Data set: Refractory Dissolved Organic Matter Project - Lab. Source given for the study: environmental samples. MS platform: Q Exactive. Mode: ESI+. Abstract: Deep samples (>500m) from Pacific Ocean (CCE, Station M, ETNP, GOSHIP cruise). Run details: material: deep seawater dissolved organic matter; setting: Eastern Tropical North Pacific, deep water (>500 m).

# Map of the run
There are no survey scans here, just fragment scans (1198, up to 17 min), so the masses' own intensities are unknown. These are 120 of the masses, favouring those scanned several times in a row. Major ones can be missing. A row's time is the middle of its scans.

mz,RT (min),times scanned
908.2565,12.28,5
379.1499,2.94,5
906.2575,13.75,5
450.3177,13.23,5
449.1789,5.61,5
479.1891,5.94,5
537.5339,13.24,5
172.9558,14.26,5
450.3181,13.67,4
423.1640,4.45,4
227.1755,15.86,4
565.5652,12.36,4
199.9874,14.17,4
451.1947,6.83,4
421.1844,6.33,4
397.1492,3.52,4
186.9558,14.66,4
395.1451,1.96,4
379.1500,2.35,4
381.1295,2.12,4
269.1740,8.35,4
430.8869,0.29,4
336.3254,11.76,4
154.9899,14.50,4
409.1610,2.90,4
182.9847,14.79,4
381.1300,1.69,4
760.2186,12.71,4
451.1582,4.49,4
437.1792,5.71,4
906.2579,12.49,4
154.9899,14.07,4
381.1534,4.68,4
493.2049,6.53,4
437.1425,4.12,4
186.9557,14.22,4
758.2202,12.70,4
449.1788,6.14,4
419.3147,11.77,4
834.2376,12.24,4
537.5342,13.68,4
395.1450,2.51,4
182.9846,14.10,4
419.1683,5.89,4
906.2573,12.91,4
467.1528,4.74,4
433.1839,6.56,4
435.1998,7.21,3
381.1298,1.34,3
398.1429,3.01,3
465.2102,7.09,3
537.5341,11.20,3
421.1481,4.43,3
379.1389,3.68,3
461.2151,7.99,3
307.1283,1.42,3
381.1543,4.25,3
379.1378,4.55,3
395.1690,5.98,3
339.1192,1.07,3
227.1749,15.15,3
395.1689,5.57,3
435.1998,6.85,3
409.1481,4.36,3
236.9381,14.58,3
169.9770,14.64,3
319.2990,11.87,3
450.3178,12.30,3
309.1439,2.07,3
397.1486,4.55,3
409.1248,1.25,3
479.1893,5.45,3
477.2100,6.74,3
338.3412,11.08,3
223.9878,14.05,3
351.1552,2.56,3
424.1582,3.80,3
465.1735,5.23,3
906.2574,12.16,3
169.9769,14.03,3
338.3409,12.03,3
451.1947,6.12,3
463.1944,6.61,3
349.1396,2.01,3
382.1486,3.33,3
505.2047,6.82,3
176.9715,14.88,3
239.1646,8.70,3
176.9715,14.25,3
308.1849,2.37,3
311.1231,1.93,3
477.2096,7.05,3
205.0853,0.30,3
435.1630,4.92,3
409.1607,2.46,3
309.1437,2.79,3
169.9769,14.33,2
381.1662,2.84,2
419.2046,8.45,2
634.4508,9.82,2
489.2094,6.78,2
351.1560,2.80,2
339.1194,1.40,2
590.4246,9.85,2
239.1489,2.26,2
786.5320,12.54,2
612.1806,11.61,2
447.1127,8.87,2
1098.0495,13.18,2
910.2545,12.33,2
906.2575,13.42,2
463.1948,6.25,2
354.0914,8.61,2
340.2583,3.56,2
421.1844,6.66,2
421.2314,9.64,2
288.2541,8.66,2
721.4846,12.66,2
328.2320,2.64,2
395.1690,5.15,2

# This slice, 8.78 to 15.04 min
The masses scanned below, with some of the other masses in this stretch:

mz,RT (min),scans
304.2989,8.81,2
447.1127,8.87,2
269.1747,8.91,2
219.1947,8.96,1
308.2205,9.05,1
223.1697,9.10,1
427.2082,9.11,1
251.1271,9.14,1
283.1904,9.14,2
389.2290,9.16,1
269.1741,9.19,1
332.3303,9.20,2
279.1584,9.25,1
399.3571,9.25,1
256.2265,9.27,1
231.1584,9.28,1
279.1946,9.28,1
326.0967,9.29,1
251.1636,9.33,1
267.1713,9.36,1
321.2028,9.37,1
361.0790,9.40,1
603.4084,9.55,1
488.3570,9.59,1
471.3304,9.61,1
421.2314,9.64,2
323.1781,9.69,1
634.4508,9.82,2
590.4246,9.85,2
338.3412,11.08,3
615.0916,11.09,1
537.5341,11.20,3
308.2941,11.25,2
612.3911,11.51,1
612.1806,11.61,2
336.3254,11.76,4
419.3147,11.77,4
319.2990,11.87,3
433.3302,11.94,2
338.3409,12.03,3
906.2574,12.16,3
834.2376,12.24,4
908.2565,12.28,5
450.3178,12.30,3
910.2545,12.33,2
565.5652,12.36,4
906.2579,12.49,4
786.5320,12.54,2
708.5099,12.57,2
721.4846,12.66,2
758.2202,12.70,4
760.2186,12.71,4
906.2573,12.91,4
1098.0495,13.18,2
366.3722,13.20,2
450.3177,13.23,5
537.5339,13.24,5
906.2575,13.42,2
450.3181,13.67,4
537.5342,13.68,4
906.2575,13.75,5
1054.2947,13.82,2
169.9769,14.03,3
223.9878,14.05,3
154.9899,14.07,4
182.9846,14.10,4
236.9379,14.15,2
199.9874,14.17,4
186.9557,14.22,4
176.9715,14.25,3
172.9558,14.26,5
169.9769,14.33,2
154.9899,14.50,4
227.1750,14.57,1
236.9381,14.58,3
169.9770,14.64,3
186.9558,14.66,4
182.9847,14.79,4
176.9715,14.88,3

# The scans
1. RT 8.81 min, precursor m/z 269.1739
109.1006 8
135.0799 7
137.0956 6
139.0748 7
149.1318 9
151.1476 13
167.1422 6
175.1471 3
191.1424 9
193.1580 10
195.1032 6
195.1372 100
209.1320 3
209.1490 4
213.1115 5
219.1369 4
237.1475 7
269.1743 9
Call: C15H25O4+; most likely C15H24O4 as [M+H]+. No structure assigned. (p = 0.89).
Peaks: 269.1743 = precursor | 237.1475 = C14H21O3+ | 213.1115 = C11H17O4+ | 195.1372 = C12H19O2+ | 193.1580 = C13H21O+ | 191.1424 = C13H19O+ | 167.1422 = C11H19O+ | 151.1476 = C11H19+ | 149.1318 = C11H17+ | 139.0748 = C8H11O2+ | 137.0956 = C9H13O+ | 135.0799 = C9H11O+ | 109.1006 = C8H13+

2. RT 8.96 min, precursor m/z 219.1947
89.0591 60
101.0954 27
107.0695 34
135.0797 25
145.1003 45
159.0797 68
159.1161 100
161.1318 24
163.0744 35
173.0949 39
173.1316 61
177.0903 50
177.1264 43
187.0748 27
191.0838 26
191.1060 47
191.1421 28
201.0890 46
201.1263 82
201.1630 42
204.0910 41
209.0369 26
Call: Ion formula C12H27O3+; adduct and structure open. A better scan would help confirm this.

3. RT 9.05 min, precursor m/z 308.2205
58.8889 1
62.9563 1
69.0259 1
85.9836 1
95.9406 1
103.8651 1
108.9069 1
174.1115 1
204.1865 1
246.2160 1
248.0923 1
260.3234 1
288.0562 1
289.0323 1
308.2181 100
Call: Ion formula C16H31NNaO3+; adduct and structure open. Another ion of the same compound would help confirm this.

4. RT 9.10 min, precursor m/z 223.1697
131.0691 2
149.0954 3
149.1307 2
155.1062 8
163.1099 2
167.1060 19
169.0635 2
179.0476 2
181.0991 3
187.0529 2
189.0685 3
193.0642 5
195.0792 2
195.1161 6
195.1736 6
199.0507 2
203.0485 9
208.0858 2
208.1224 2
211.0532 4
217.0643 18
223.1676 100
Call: C14H23O2+; most likely C14H22O2 as [M+H]+. No structure assigned.

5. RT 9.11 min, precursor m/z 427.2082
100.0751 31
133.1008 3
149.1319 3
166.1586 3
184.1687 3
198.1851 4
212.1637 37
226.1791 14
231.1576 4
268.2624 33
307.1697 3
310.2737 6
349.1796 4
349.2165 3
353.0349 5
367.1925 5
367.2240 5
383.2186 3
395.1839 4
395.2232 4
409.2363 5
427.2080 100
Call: By mass alone: 166.1586 C11H20N+, 149.1319 C11H17+, 133.1008 C10H13+, 100.0751 C5H10NO+. No confident formula. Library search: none.

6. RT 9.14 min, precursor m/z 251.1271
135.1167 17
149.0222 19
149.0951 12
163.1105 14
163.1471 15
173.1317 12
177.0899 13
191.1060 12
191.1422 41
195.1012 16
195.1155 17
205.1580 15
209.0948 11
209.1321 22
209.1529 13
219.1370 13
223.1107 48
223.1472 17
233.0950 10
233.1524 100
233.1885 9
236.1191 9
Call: Ion formula C14H19O4+; adduct and structure open. A better scan would help confirm this.

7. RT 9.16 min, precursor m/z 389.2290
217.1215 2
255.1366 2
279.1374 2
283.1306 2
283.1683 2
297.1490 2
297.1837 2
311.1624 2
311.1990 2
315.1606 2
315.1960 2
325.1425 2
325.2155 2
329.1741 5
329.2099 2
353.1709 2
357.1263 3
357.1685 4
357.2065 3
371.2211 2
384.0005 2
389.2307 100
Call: No confident formula. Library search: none.

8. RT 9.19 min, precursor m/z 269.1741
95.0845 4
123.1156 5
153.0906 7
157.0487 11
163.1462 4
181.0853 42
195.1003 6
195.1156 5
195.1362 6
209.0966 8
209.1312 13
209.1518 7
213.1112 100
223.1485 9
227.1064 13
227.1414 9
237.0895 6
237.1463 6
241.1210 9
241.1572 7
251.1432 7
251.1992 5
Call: Best ion formula, uncertain: C15H25O4+. (p = 0.85).
Peaks: 213.1112 = C11H17O4+ | 209.1518 = C13H21O2+ | 195.1362 = C12H19O2+ | 195.1003 = C11H15O3+ | 181.0853 = C10H13O3+ | 157.0487 = C7H9O4+ | 153.0906 = C9H13O2+ | 123.1156 = C9H15+ | 95.0845 = C7H11+

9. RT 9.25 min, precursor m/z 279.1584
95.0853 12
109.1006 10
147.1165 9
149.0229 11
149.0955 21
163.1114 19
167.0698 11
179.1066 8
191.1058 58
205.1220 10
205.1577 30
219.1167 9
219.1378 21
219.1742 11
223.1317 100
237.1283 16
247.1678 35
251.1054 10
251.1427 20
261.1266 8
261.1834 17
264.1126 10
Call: Best ion formula, uncertain: C16H23O4+. (p = 0.78).
Peaks: 223.1317 = C13H19O3+ | 219.1378 = C14H19O2+ | 205.1577 = C14H21O+ | 205.1220 = C13H17O2+ | 191.1058 = C12H15O2+ | 179.1066 = C11H15O2+ | 167.0698 = C9H11O3+ | 163.1114 = C11H15O+ | 149.0955 = C10H13O+ | 149.0229 = C8H5O3+ | 147.1165 = C11H15+ | 109.1006 = C8H13+ | 95.0853 = C7H11+

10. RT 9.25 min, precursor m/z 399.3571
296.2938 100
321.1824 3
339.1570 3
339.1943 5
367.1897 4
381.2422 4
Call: Tentatively pendecamaine, CCCCCCCCCCCCCCCC(=O)NCCC[N+](C)(C)CC(=O)[O-] or a related isomer (C23H46N2O3, [M+H]+). (p = 0.61). Class: Carboxylic acids and derivatives.
Peaks: 296.2938 = C19H38NO+

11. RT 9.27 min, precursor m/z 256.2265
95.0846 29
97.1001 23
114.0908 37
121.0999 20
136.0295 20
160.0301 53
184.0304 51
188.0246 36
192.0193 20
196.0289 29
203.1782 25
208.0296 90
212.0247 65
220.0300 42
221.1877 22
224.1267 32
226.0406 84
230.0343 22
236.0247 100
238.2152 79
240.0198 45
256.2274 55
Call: Ion formula C15H30NO2+; adduct and structure open. A better scan would help confirm this.

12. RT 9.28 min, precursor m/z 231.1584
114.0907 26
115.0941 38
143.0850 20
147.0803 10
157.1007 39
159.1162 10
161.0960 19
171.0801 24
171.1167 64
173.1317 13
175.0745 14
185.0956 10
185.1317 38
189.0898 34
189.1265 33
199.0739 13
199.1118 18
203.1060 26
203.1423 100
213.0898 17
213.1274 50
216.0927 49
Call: No confident formula. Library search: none.

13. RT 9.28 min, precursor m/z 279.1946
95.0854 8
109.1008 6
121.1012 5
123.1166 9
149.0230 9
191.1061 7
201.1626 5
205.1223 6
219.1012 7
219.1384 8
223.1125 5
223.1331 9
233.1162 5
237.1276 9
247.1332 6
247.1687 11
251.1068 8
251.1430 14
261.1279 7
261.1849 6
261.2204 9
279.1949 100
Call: Ion formula C17H27O3+; adduct and structure open.

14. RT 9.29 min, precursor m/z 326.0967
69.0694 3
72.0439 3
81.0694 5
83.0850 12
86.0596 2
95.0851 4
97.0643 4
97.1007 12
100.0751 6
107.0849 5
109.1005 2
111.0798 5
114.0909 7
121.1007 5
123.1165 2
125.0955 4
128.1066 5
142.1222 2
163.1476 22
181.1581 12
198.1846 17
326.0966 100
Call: By mass alone: 128.1066 C7H14NO+, 125.0955 C8H13O+, 123.1165 C9H15+, 121.1007 C9H13+, 114.0909 C6H12NO+, 111.0798 C7H11O+, 109.1005 C8H13+, 107.0849 C8H11+, 100.0751 C5H10NO+, 97.1007 C7H13+, 97.0643 C6H9O+, 95.0851 C7H11+, 86.0596 C4H8NO+, 83.0850 C6H11+, 81.0694 C6H9+, 72.0439 C3H6NO+, 69.0694 C5H9+. No confident formula. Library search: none.

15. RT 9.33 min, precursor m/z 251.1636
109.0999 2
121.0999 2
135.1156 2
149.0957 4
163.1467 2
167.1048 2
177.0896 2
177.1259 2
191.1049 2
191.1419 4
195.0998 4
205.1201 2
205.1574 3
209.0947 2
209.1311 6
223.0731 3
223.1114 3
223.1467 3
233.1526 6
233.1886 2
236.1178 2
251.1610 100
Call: Mass differences fit H2O to 233.1526, CH2O2 to 205.1574, C4H8 to 195.0998, C2H4O2 to 191.1419. By mass alone: 163.1467 C12H19+, 149.0957 C10H13O+. No confident formula. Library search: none.

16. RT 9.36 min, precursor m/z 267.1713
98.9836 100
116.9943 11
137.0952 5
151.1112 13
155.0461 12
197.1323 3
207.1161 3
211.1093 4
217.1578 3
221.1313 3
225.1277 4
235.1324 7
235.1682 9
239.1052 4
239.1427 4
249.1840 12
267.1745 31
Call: Tentatively Tributyl phosphate, CCCCOP(=O)(OCCCC)OCCCC (C12H27O4P, [M+H]+). (p = 0.57). Class: Organic phosphoric acids and derivatives.
Peaks: 211.1093 = C8H20O4P+ | 155.0461 = C4H12O4P+ | 151.1112 = C10H15O+ | 137.0952 = C9H13O+ | 98.9836 = H4O4P+
Candidates for C12H27O4P [M+H]+, with the chance of each: Tributyl phosphate, CCCCOP(=O)(OCCCC)OCCCC 0.57 | Triisobutyl phosphate, CC(C)COP(=O)(OCC(C)C)OCC(C)C 0.07 | not listed 0.36

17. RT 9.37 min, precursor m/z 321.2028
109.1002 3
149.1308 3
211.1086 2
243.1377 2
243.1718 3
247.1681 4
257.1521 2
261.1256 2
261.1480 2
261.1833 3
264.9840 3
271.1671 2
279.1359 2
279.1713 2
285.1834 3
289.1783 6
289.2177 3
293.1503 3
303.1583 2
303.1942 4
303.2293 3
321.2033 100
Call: Ion formula C17H30NaO4+; adduct and structure open. Another ion of the same compound would help confirm this.

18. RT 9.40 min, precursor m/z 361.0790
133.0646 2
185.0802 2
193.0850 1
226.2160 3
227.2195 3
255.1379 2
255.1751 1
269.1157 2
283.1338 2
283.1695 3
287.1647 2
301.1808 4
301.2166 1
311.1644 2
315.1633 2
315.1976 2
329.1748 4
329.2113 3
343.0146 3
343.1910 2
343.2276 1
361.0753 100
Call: No confident formula. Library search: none.

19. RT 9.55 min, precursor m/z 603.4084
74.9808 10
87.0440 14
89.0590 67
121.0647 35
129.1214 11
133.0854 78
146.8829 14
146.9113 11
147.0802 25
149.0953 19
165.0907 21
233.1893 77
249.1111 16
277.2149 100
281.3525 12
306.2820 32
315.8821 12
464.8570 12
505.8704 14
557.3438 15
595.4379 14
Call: C32H59O10+; most likely C32H58O10 as [M+H]+. No structure assigned. (p = 0.72). Class: Phenol ethers.
Peaks: 277.2149 = C18H29O2+ | 249.1111 = C14H17O4+ | 233.1893 = C16H25O+ | 165.0907 = C10H13O2+ | 149.0953 = C10H13O+ | 147.0802 = C10H11O+ | 133.0854 = C6H13O3+ | 121.0647 = C8H9O+ | 89.0590 = C4H9O2+ | 87.0440 = C4H7O2+

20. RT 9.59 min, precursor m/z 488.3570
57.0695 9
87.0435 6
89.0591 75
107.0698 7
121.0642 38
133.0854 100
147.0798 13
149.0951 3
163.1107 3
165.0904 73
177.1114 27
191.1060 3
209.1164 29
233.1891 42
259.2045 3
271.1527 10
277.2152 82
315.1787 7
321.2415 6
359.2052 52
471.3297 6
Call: Likely CC(C)(C)CC(C)(C)c1ccc(OCCOCCOCCOCCOCCOCCO)cc1 (C26H46O7, [M+NH4]+). (p = 0.71). Class: Benzene and substituted derivatives.
Peaks: 471.3297 = C26H47O7+ | 359.2052 = C18H31O7+ | 315.1787 = C16H27O6+ | 271.1527 = C14H23O5+ | 233.1891 = C16H25O+ | 209.1164 = C12H17O3+ | 165.0904 = C10H13O2+ | 147.0798 = C10H11O+ | 121.0642 = C8H9O+ | 107.0698 = C4H11O3+ | 87.0435 = C4H7O2+ | 57.0695 = C4H9+
Candidates for C26H46O7 [M+NH4]+, with the chance of each: CC(C)(C)CC(C)(C)c1ccc(OCCOCCOCCOCCOCCOCCO)cc1 0.71 | not listed 0.29

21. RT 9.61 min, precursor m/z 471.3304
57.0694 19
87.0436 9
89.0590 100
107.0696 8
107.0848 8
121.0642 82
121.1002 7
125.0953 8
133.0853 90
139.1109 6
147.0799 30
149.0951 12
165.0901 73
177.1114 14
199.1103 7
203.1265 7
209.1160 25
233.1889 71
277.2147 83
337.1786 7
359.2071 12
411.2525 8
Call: Elutes with scan 20, and the two masses fit one molecule, C26H46O7, as [M+NH4]+ there and [M+H]+ here. Tentatively CC(C)(C)CC(C)(C)c1ccc(OCCOCCOCCOCCOCCOCCO)cc1 (C26H46O7, [M+H]+). (p = 0.69). Class: Benzene and substituted derivatives.
Peaks: 277.2147 = C18H29O2+ | 233.1889 = C16H25O+ | 209.1160 = C12H17O3+ | 203.1265 = C10H19O4+ | 199.1103 = C14H15O+ | 165.0901 = C10H13O2+ | 149.0951 = C10H13O+ | 147.0799 = C10H11O+ | 139.1109 = C9H15O+ | 125.0953 = C8H13O+ | 121.1002 = C9H13+ | 121.0642 = C8H9O+ | 107.0848 = C8H11+ | 107.0696 = C4H11O3+ | 87.0436 = C4H7O2+ | 57.0694 = C4H9+
Candidates for C26H46O7 [M+H]+, with the chance of each: CC(C)(C)CC(C)(C)c1ccc(OCCOCCOCCOCCOCCOCCO)cc1 0.69 | not listed 0.31

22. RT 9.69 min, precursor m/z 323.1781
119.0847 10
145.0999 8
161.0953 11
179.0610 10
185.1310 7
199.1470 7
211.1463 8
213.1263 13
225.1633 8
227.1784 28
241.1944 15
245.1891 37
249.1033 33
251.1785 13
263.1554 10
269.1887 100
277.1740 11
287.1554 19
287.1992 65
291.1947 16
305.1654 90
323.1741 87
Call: Mass differences fit 2 H2O to 287.1554. By mass alone: 145.0999 C11H13+, 119.0847 C9H11+. No confident formula. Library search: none.

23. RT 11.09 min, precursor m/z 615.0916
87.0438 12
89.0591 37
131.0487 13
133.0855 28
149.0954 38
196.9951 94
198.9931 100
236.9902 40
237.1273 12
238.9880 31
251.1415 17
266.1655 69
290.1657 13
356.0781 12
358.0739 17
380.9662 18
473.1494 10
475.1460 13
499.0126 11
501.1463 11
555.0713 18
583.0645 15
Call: Mass differences fit CH4O to 583.0645. By mass alone: 149.0954 C10H13O+, 133.0855 C6H13O3+, 89.0591 C4H9O2+, 87.0438 C4H7O2+. Possible markers: 133.0855 (polyethylene glycol unit), 89.0591 (polyethylene glycol unit). No confident formula. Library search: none.

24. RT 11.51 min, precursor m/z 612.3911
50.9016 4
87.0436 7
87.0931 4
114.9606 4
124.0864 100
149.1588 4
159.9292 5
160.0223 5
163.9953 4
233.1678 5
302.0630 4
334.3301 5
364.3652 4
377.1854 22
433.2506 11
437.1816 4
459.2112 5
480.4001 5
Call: By mass alone: 124.0864 C6H10N3+, 87.0436 C4H7O2+. No confident formula. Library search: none.

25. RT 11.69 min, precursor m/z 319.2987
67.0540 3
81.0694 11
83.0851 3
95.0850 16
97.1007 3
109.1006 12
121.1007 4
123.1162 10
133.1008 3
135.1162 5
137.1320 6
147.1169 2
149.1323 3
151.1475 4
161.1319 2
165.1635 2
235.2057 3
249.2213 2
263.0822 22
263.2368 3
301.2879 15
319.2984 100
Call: Ion formula C22H39O+; adduct and structure open. (p = 1.00). Class: Fatty Acyls.
Peaks: 319.2984 = precursor | 301.2879 = C22H37+ | 263.2368 = C18H31O+ | 165.1635 = C12H21+ | 161.1319 = C12H17+ | 151.1475 = C11H19+ | 149.1323 = C11H17+ | 147.1169 = C11H15+ | 137.1320 = C10H17+ | 135.1162 = C10H15+ | 133.1008 = C10H13+ | 123.1162 = C9H15+ | 121.1007 = C9H13+ | 109.1006 = C8H13+ | 97.1007 = C7H13+ | 95.0850 = C7H11+ | 83.0851 = C6H11+ | 81.0694 = C6H9+ | 67.0540 = C5H7+

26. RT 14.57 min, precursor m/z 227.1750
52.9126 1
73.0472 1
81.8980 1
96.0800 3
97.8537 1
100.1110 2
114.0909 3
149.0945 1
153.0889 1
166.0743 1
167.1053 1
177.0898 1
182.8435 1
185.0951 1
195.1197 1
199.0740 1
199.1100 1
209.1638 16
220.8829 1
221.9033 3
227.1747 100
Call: Best ion formula, uncertain: C12H23N2O2+. The call may need more than this one scan. (p = 0.84).
Peaks: 227.1747 = precursor | 209.1638 = C12H21N2O+ | 167.1053 = C10H15O2+ | 149.0945 = C10H13O+ | 114.0909 = C6H12NO+ | 100.1110 = C6H14N+ | 96.0800 = C6H10N+
Candidates for C12H22N2O2 [M+H]+, with the chance of each: 1,8-diazacyclotetradeca-7,14-diene-7,14-diol, OC1=NCCCCCC(O)=NCCCCC1 0.16 | 1,8-diazacyclotetradecane-2,7-dione, O=C1CCCCC(=O)NCCCCCCN1 0.03 | not listed 0.81

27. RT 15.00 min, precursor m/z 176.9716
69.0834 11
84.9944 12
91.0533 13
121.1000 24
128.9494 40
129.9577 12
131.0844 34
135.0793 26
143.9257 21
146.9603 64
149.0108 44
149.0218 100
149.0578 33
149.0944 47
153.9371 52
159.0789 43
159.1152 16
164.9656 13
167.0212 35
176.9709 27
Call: Reads as metal adduct ion. A better scan would help confirm this. (p = 0.75)

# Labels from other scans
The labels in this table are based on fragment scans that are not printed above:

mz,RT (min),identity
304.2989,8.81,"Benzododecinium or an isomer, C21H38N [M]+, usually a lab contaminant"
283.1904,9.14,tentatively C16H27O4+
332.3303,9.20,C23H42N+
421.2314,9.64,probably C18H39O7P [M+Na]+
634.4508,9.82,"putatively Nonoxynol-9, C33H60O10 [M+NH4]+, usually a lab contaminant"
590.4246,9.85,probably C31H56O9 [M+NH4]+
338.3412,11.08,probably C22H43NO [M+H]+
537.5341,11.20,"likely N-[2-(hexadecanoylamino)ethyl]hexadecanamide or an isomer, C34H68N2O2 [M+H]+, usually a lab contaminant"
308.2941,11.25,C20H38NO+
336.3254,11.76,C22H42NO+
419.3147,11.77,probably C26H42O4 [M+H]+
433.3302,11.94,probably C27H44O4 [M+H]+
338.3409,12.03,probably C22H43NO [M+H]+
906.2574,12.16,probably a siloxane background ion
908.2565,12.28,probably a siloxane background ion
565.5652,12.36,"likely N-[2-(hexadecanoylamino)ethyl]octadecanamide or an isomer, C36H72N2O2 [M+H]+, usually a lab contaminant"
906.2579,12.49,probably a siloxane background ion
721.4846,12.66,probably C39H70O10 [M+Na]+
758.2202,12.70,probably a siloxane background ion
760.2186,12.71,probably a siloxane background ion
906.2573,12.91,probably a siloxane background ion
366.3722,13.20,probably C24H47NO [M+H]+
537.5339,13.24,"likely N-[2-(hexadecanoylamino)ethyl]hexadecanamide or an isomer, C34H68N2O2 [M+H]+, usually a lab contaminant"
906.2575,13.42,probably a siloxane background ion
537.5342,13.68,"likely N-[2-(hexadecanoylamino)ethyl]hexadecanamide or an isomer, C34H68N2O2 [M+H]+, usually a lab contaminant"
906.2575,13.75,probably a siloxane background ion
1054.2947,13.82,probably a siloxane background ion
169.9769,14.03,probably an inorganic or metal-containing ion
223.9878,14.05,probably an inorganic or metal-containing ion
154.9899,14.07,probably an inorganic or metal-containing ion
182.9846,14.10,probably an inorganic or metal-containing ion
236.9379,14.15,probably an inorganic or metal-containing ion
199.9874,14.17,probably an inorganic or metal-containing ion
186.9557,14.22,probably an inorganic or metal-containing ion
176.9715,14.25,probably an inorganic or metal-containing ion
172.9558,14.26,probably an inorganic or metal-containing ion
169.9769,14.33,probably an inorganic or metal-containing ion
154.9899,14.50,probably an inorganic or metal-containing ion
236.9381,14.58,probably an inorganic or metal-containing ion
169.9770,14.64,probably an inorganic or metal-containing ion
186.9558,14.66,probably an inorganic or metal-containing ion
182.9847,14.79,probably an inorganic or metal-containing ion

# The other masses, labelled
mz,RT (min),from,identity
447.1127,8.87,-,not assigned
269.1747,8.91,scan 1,probably C15H24O4 [M+H]+
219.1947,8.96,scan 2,probably C12H27O3+
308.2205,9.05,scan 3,probably C16H31NNaO3+
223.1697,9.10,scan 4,probably C14H22O2 [M+H]+
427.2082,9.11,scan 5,not assigned
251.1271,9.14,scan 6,probably C14H19O4+
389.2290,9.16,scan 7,not assigned
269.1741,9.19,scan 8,tentatively C15H25O4+
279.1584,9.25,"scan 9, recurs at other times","tentatively C16H23O4+ (perhaps background, or a peak's tail)"
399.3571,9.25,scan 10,"tentatively pendecamaine or an isomer, C23H46N2O3 [M+H]+, usually a lab contaminant"
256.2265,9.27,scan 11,probably C15H30NO2+
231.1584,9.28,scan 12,not assigned
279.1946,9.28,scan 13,probably C17H27O3+
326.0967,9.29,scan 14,not assigned
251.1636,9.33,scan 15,not assigned
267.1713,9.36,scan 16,"tentatively Tributyl phosphate, C12H27O4P [M+H]+, usually a lab contaminant"
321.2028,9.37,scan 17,probably C17H30NaO4+
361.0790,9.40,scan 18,not assigned
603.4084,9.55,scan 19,probably C32H58O10 [M+H]+
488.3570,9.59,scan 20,"likely CC(C)(C)CC(C)(C)c1ccc(OCCOCCOCCOCCOCCOCCO)cc1, C26H46O7 [M+NH4]+, usually a lab contaminant"
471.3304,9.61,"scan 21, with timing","probably [M+H]+ of the molecule that gives 488.3570 (C26H46O7), usually a lab contaminant"
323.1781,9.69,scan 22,not assigned
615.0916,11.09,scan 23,not assigned
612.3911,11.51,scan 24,not assigned
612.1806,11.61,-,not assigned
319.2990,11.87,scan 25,C22H39O+
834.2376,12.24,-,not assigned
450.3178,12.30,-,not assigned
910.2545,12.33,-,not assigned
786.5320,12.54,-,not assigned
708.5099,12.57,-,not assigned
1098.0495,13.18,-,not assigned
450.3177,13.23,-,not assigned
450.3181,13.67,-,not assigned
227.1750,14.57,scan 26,tentatively C12H23N2O2+
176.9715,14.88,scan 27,probably a metal adduct ion

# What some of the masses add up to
- At 9.59 min, 2 masses probably come from one molecule, likely CC(C)(C)CC(C)(C)c1ccc(OCCOCCOCCOCCOCCOCCO)cc1 (C26H46O7), usually a lab contaminant: 488.3570 [M+NH4]+ and 471.3304 [M+H]+.